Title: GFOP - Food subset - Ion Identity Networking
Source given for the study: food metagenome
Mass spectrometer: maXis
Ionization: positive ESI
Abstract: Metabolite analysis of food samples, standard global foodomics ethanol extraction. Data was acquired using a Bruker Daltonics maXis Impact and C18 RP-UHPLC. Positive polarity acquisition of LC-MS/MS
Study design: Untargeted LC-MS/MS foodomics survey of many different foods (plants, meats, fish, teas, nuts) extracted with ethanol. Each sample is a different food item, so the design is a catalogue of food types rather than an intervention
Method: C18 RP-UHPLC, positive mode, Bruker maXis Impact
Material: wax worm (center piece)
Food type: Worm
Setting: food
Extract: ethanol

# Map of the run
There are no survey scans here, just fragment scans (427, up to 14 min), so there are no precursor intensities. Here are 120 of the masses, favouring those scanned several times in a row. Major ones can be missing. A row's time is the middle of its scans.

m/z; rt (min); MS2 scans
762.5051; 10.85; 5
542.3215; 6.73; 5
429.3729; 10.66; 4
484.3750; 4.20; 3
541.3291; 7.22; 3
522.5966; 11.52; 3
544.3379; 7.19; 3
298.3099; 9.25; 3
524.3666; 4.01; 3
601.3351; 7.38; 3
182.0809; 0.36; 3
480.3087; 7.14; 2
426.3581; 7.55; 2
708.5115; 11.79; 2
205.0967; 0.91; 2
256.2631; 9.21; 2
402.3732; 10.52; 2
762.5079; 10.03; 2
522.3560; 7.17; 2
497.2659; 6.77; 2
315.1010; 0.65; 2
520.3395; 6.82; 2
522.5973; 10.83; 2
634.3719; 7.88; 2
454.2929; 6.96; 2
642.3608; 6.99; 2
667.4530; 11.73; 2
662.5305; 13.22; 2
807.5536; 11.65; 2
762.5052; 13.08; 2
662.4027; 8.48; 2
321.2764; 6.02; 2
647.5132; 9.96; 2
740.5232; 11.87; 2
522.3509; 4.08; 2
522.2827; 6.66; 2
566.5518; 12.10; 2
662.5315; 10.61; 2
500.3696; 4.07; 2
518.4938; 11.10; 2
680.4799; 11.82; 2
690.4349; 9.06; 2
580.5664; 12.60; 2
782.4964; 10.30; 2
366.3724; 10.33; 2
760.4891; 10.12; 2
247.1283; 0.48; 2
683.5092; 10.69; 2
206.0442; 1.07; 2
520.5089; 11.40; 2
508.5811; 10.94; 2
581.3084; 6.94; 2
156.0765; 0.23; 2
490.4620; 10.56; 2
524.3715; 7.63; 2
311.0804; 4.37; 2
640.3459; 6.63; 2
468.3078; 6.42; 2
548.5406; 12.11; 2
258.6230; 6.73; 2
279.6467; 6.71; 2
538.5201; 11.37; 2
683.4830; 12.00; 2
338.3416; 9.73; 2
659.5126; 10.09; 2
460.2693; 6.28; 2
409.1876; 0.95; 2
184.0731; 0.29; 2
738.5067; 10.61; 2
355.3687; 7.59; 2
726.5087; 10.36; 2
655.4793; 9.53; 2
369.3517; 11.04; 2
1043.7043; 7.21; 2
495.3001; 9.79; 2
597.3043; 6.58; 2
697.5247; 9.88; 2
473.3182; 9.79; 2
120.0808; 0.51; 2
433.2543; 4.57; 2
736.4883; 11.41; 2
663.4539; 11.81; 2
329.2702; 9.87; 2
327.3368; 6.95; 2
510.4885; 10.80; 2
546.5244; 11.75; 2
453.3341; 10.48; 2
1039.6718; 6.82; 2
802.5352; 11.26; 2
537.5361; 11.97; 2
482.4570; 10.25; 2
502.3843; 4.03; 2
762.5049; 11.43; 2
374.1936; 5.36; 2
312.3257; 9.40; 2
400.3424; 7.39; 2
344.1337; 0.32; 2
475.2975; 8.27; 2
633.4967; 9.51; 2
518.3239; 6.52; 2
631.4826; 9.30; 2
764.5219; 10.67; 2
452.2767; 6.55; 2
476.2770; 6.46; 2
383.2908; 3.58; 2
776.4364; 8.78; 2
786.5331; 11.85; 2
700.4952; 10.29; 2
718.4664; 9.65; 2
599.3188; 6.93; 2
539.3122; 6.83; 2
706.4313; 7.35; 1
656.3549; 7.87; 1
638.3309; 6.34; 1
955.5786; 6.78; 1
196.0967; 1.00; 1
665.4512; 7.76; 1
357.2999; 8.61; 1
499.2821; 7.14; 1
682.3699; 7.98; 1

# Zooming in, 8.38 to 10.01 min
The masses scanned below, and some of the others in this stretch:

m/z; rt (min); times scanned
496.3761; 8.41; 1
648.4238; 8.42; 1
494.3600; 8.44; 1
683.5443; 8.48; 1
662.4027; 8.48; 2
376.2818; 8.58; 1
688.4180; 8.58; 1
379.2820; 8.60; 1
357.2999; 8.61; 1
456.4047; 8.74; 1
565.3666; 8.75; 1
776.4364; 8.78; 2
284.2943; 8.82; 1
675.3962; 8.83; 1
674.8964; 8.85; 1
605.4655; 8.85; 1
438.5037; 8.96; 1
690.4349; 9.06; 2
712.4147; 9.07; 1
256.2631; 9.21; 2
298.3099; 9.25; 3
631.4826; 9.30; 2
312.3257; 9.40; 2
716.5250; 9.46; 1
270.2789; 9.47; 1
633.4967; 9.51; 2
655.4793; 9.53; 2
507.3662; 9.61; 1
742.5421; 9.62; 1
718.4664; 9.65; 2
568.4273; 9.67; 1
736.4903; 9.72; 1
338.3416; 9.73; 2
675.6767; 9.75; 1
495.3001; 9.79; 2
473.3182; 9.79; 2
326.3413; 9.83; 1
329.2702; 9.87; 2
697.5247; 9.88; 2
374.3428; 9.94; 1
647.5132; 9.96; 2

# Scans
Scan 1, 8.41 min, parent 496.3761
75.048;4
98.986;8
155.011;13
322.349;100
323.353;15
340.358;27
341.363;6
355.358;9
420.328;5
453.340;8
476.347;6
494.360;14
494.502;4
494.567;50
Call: Best ion formula, uncertain: C25H55NO6P+. This spectrum alone may not be enough to confirm it.

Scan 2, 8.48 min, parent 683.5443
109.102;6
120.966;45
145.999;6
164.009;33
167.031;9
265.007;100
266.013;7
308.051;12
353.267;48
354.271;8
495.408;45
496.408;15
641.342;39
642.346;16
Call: Ion formula C38H76NaO8+; adduct and structure open. A better scan would help confirm this. Some main peaks are unassigned, so the spectrum may be mixed.

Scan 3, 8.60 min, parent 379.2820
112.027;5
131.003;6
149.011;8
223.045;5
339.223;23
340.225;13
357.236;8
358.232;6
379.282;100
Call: Ion formula C21H40NaO4+; adduct and structure open. This ion alone may not settle the call.

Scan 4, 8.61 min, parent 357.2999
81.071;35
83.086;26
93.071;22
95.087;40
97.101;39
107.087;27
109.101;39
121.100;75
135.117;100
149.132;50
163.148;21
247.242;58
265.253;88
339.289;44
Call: MG 18:1, C21H40O4, [M+H]+ (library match). (monoacylglycerol).
Peak formulas, by exact mass: 83.086: C6H11+ | 93.071: C7H9+ | 95.087: C7H11+ | 97.101: C7H13+ | 109.101: C8H13+ | 121.100: C9H13+ | 135.117: C10H15+ | 149.132: C11H17+ | 163.148: C12H19+ | 247.242: C18H31+ | 265.253: C18H33O+ (C3H8O3 lost) | 339.289: C21H39O3+ (H2O lost)

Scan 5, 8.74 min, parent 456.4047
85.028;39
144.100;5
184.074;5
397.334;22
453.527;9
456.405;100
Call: Ion formula C27H54NO4+; adduct and structure open. A better scan would help confirm this.

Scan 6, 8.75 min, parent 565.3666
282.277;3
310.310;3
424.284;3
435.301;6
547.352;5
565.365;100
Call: Best ion formula, uncertain: C29H54N2NaO5S+. This ion alone may not settle the call.

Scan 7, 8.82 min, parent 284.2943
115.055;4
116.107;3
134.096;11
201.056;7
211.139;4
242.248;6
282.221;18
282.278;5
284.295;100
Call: Best ion formula, uncertain: C18H38NO+.

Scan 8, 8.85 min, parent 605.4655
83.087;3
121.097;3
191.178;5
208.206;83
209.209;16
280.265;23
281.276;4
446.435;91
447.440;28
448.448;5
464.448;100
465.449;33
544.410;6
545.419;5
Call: Tentatively the lipid PE-Cer 30:1;O2 (C32H65N2O6P, [M+H]+). Confidence 0.62.
Peak formulas, by exact mass: 208.206: C14H26N+ | 280.265: C18H34NO+ | 446.435: C30H56NO+ | 464.448: C30H58NO2+

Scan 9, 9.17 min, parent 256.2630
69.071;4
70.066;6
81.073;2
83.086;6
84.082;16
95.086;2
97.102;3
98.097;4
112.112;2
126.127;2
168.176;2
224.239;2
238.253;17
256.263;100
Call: Likely formula C16H33NO ([M+H]+, ion C16H34NO+). A better scan would help confirm this. Confidence 0.71.
Peak formulas, by exact mass: 69.071: C5H9+ | 83.086: C6H11+ | 95.086: C7H11+ | 97.102: C7H13+ | 98.097: C6H12N+ | 112.112: C7H14N+ | 126.127: C8H16N+ | 238.253: C16H32N+ (H2O lost) | 256.263: C16H34NO+ precursor
Ranked candidates for C16H33NO [M+H]+: 1-piperidin-2-ylundecan-1-ol, CCCCCCCCCCC(O)C1CCCCN1, p=0.11 | 1-decyl-1-oxidoazepan-1-ium, CCCCCCCCCC[N+]1([O-])CCCCCC1, p=0.04 | 3,3-dimethyl-4-nonylpiperidin-4-ol, CCCCCCCCCC1(O)CCNCC1(C)C, p=0.03 | other, p=0.82

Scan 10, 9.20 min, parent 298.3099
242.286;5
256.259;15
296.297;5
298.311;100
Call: Ion formula C19H40NO+; adduct and structure open. A better scan would help confirm this.

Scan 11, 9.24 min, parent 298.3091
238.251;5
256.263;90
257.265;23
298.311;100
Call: Likely formula C19H39NO ([M+H]+, ion C19H40NO+). Confidence 0.88.
Peak formulas, by exact mass: 256.263: C16H34NO+ (C3H6 lost) | 298.311: C19H40NO+ precursor

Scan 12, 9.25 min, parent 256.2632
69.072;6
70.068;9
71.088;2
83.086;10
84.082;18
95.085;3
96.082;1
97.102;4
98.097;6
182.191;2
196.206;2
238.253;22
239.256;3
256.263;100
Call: Likely formula C16H33NO ([M+H]+, ion C16H34NO+). A better scan would help confirm this. Confidence 0.79.
Peak formulas, by exact mass: 83.086: C6H11+ | 84.082: C5H10N+ | 95.085: C7H11+ | 98.097: C6H12N+ | 182.191: C12H24N+ (C4H10O lost) | 196.206: C13H26N+ (C3H8O lost) | 238.253: C16H32N+ (H2O lost) | 256.263: C16H34NO+ precursor

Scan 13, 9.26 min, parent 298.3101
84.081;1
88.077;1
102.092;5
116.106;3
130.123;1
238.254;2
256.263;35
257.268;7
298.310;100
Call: Likely formula C19H39NO ([M+H]+, ion C19H40NO+). Confidence 0.86.
Peak formulas, by exact mass: 102.092: C5H12NO+ | 116.106: C6H14NO+ | 130.123: C7H16NO+ | 238.254: C16H32N+ (C3H8O lost) | 256.263: C16H34NO+ (C3H6 lost) | 298.310: C19H40NO+ precursor

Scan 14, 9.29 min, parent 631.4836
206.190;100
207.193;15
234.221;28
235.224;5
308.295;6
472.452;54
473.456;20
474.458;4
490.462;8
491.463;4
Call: Likely the lipid PE-Cer 32:2;O2 (C34H67N2O6P, [M+H]+). Confidence 0.82.
Peak formulas, by exact mass: 206.190: C14H24N+ | 234.221: C16H28N+ | 308.295: C20H38NO+ | 472.452: C32H58NO+ | 490.462: C32H60NO2+

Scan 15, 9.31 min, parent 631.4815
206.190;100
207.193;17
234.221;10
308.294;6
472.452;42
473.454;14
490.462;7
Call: Likely the lipid PE-Cer 32:2;O2 (C34H67N2O6P, [M+H]+). Confidence 0.82.
Peak formulas, by exact mass: 206.190: C14H24N+ | 234.221: C16H28N+ | 308.294: C20H38NO+ | 472.452: C32H58NO+ | 490.462: C32H60NO2+

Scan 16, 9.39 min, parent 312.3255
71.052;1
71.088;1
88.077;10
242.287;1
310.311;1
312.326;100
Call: Ion formula C20H42NO+; adduct and structure open. A better scan would help confirm this.

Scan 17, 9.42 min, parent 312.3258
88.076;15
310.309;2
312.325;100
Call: Likely formula C20H41NO ([M+H]+, ion C20H42NO+). Confidence 0.88.
Peak formulas, by exact mass: 88.076: C4H10NO+ | 312.325: C20H42NO+ precursor
Ranked candidates for C20H41NO [M+H]+: 4-hexadecylmorpholine, CCCCCCCCCCCCCCCCN1CCOCC1, p=0.20 | other, p=0.80

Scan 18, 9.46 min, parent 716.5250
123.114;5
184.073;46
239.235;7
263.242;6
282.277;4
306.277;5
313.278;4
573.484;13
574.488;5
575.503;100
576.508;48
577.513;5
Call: Ion formula C39H75NO8P+; adduct and structure open. Confidence 0.93. Class: Glycerophospholipids. A better scan would help confirm this.
Peak formulas, by exact mass: 184.073: C5H15NO4P+ | 575.503: C37H67O4+

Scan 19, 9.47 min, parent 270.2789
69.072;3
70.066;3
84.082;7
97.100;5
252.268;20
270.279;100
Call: Likely formula C17H35NO ([M+H]+, ion C17H36NO+). A better scan would help confirm this. Confidence 0.90.
Peak formulas, by exact mass: 97.100: C7H13+ | 252.268: C17H34N+ (H2O lost) | 270.279: C17H36NO+ precursor

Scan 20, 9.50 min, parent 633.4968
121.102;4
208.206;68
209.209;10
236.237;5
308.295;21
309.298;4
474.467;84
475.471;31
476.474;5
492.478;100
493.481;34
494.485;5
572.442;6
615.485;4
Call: Likely the lipid PE-Cer 32:1;O2 (C34H69N2O6P, [M+H]+). Confidence 0.72.
Peak formulas, by exact mass: 208.206: C14H26N+ | 236.237: C16H30N+ | 308.295: C20H38NO+ | 474.467: C32H60NO+ | 492.478: C32H62NO2+ | 572.442: C32H63NO5P+ (C2H7NO lost)

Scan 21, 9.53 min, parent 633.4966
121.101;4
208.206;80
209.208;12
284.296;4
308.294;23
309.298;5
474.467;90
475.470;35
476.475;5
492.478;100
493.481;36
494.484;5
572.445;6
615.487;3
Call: Likely the lipid PE-Cer 32:1;O2 (C34H69N2O6P, [M+H]+). Confidence 0.72.
Peak formulas, by exact mass: 208.206: C14H26N+ | 308.294: C20H38NO+ | 474.467: C32H60NO+ | 492.478: C32H62NO2+ | 572.445: C32H63NO5P+ (C2H7NO lost)

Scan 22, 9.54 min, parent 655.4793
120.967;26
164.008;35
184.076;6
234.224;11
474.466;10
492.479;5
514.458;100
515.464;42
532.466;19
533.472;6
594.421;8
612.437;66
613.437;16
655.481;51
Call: Appears at about the same time as scan 20, and the two masses fit one molecule, C34H69N2O6P, as [M+H]+ there and [M+Na]+ here. So this ion is probably C34H69N2NaO6P+.
Peak formulas, by exact mass: 164.008: C2H8NNaO4P+ | 184.076: C12H10NO+ | 514.458: C32H61NNaO2+ | 612.437: C32H64NNaO6P+ (C2H5N lost) | 655.481: C34H69N2NaO6P+ precursor

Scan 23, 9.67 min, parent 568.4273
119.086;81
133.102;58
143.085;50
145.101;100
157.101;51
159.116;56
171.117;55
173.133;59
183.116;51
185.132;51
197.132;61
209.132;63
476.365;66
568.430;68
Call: Fragments with one fitting formula: 173.133 C13H17+, 171.117 C13H15+, 159.116 C12H15+, 157.101 C12H13+, 145.101 C11H13+, 143.085 C11H11+, 133.102 C10H13+, 119.086 C9H11+. No formula scored well. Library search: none.

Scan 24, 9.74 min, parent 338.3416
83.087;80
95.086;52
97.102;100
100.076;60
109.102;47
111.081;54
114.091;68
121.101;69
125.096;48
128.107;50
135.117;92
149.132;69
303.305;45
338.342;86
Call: Ion formula C22H44NO+; adduct and structure open. Confidence 1.00. Class: Fatty Acyls.
Peak formulas, by exact mass: 83.087: C6H11+ | 95.086: C7H11+ | 97.102: C7H13+ | 100.076: C5H10NO+ | 109.102: C8H13+ | 111.081: C7H11O+ | 114.091: C6H12NO+ | 121.101: C9H13+ | 125.096: C8H13O+ | 128.107: C7H14NO+ | 135.117: C10H15+ | 149.132: C11H17+ | 303.305: C22H39+ (H2O + NH3 lost) | 338.342: C22H44NO+ precursor

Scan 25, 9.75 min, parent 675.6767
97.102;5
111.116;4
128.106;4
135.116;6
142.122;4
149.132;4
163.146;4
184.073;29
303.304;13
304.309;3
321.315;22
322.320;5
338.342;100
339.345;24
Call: Best ion formula, uncertain: C44H87N2O2+. Confidence 0.85.
Peak formulas, by exact mass: 97.102: C7H13+ | 111.116: C8H15+ | 142.122: C8H16NO+ | 303.304: C22H39+ | 321.315: C22H41O+ | 338.342: C22H44NO+

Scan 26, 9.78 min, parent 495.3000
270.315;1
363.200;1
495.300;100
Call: Ion formula C29H45NaO3P+; adduct and structure open. This ion alone may not settle the call.

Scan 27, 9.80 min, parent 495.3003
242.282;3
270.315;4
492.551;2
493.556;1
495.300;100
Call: Ion formula C29H45NaO3P+; adduct and structure open. This ion alone may not settle the call.

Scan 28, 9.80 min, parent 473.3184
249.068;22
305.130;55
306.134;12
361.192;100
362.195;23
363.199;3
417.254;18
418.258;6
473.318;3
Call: Likely formula C29H45O3P ([M+H]+, ion C29H46O3P+). Confidence 0.94. Class: Benzene and substituted derivatives.
Peak formulas, by exact mass: 249.068: C13H14O3P+ | 305.130: C17H22O3P+ | 361.192: C21H30O3P+ | 417.254: C25H38O3P+ (C4H8 lost) | 473.318: C29H46O3P+ precursor
Ranked candidates for C29H45O3P [M+H]+: CC(C)(C)c1ccc(OP(C)(=O)Oc2ccc(C(C)(C)C)cc2C(C)(C)C)c(C(C)(C)C)c1, p=0.25 | bis(2,4-ditert-butylphenyl) methyl phosphite, COP(Oc1ccc(C(C)(C)C)cc1C(C)(C)C)Oc1ccc(C(C)(C)C)cc1C(C)(C)C, p=0.14 | Cc1cc(C(C)(C)C)c(OP(O)Oc2ccc(C(C)(C)C)cc2C(C)(C)C)c(C(C)(C)C)c1, p=0.11 | other, p=0.50

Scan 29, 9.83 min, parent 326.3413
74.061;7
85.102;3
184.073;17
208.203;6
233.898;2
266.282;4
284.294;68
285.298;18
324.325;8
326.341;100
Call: Best ion formula, uncertain: C21H44NO+. Confidence 0.70.
Peak formulas, by exact mass: 284.294: C18H38NO+ (C3H6 lost) | 326.341: C21H44NO+ precursor

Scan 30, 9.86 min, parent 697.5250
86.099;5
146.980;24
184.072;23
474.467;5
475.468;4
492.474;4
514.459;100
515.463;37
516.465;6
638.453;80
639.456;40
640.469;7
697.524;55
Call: Lipid SM 32:1;O2 (C37H75N2O6P, [M+Na]+); chains and positions are not fixed. Confidence 0.95.
Peak formulas, by exact mass: 514.459: C32H61NNaO2+ | 638.453: C34H66NNaO6P+ (C3H9N lost) | 640.469: C34H68NNaO6P+ (C3H7N lost) | 697.524: C37H75N2NaO6P+ precursor

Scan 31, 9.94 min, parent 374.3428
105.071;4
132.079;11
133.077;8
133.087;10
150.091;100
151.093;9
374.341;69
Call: Candidate ion formulas, none certain: C25H44NO+, score 0.34. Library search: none.

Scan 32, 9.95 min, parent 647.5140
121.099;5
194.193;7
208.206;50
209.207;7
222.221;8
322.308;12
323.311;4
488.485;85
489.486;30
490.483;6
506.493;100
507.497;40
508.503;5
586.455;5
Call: Tentatively the lipid PE-Cer 33:1;O2 (C35H71N2O6P, [M+H]+). Confidence 0.65.
Peak formulas, by exact mass: 208.206: C14H26N+ | 222.221: C15H28N+ | 488.485: C33H62NO+ | 506.493: C33H64NO2+

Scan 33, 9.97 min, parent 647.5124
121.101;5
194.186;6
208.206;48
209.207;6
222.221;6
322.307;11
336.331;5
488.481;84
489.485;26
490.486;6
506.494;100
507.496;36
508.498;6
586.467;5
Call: Tentatively the lipid PE-Cer 33:1;O2 (C35H71N2O6P, [M+H]+). Confidence 0.66.
Peak formulas, by exact mass: 121.101: C9H13+ | 208.206: C14H26N+ | 222.221: C15H28N+ | 488.481: C33H62NO+ | 506.494: C33H64NO2+

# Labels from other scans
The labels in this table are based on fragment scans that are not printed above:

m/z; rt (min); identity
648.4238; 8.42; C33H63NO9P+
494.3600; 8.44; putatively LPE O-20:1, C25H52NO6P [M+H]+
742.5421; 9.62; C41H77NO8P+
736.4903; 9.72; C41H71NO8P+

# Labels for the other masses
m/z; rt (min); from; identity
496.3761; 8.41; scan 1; tentatively C25H55NO6P+
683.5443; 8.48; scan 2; probably C38H76NaO8+ (the spectrum may be mixed)
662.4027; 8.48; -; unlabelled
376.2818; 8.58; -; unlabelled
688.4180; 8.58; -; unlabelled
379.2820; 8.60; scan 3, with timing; probably [M+Na]+ of the molecule that gives 357.2999 (putatively MG 18:1)
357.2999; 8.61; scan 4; putatively MG 18:1, C21H40O4 [M+H]+
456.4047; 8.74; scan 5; probably C27H54NO4+
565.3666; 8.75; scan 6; tentatively C29H54N2NaO5S+
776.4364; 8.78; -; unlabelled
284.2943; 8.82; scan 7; tentatively C18H38NO+
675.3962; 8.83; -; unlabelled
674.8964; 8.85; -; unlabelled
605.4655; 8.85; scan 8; tentatively PE-Cer 30:1;O2, C32H65N2O6P [M+H]+
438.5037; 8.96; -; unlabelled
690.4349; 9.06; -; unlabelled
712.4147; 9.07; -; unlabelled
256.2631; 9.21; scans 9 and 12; probably C16H33NO [M+H]+
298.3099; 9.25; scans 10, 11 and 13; probably C19H39NO [M+H]+
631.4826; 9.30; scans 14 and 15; likely PE-Cer 32:2;O2, C34H67N2O6P [M+H]+
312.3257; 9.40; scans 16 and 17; probably C20H41NO [M+H]+
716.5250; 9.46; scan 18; probably C39H75NO8P+
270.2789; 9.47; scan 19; probably C17H35NO [M+H]+
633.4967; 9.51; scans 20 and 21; likely PE-Cer 32:1;O2, C34H69N2O6P [M+H]+
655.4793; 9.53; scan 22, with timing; probably [M+Na]+ of the molecule that gives 633.4967 (likely PE-Cer 32:1;O2)
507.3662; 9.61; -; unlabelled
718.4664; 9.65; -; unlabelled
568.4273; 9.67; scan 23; unlabelled
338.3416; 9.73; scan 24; C22H44NO+
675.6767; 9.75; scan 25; tentatively C44H87N2O2+
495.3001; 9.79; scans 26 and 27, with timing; probably [M+Na]+ of the molecule that gives 473.3182 (C29H45O3P)
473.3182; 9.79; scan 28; probably C29H45O3P [M+H]+
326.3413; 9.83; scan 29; tentatively C21H44NO+
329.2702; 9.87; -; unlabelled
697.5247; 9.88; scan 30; SM 32:1;O2, C37H75N2O6P [M+Na]+
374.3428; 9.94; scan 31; unlabelled
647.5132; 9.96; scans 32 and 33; tentatively PE-Cer 33:1;O2, C35H71N2O6P [M+H]+

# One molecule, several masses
- At 8.61 min, 2 masses probably come from one molecule, putatively MG 18:1 (C21H40O4): 357.2999 [M+H]+ and 379.2820 [M+Na]+.
- At 9.51 min, 2 masses probably come from one molecule, likely PE-Cer 32:1;O2 (C34H69N2O6P): 633.4967 [M+H]+ and 655.4793 [M+Na]+.
- At 9.79 min, 2 masses probably come from one molecule, C29H45O3P: 473.3182 [M+H]+ and 495.3001 [M+Na]+.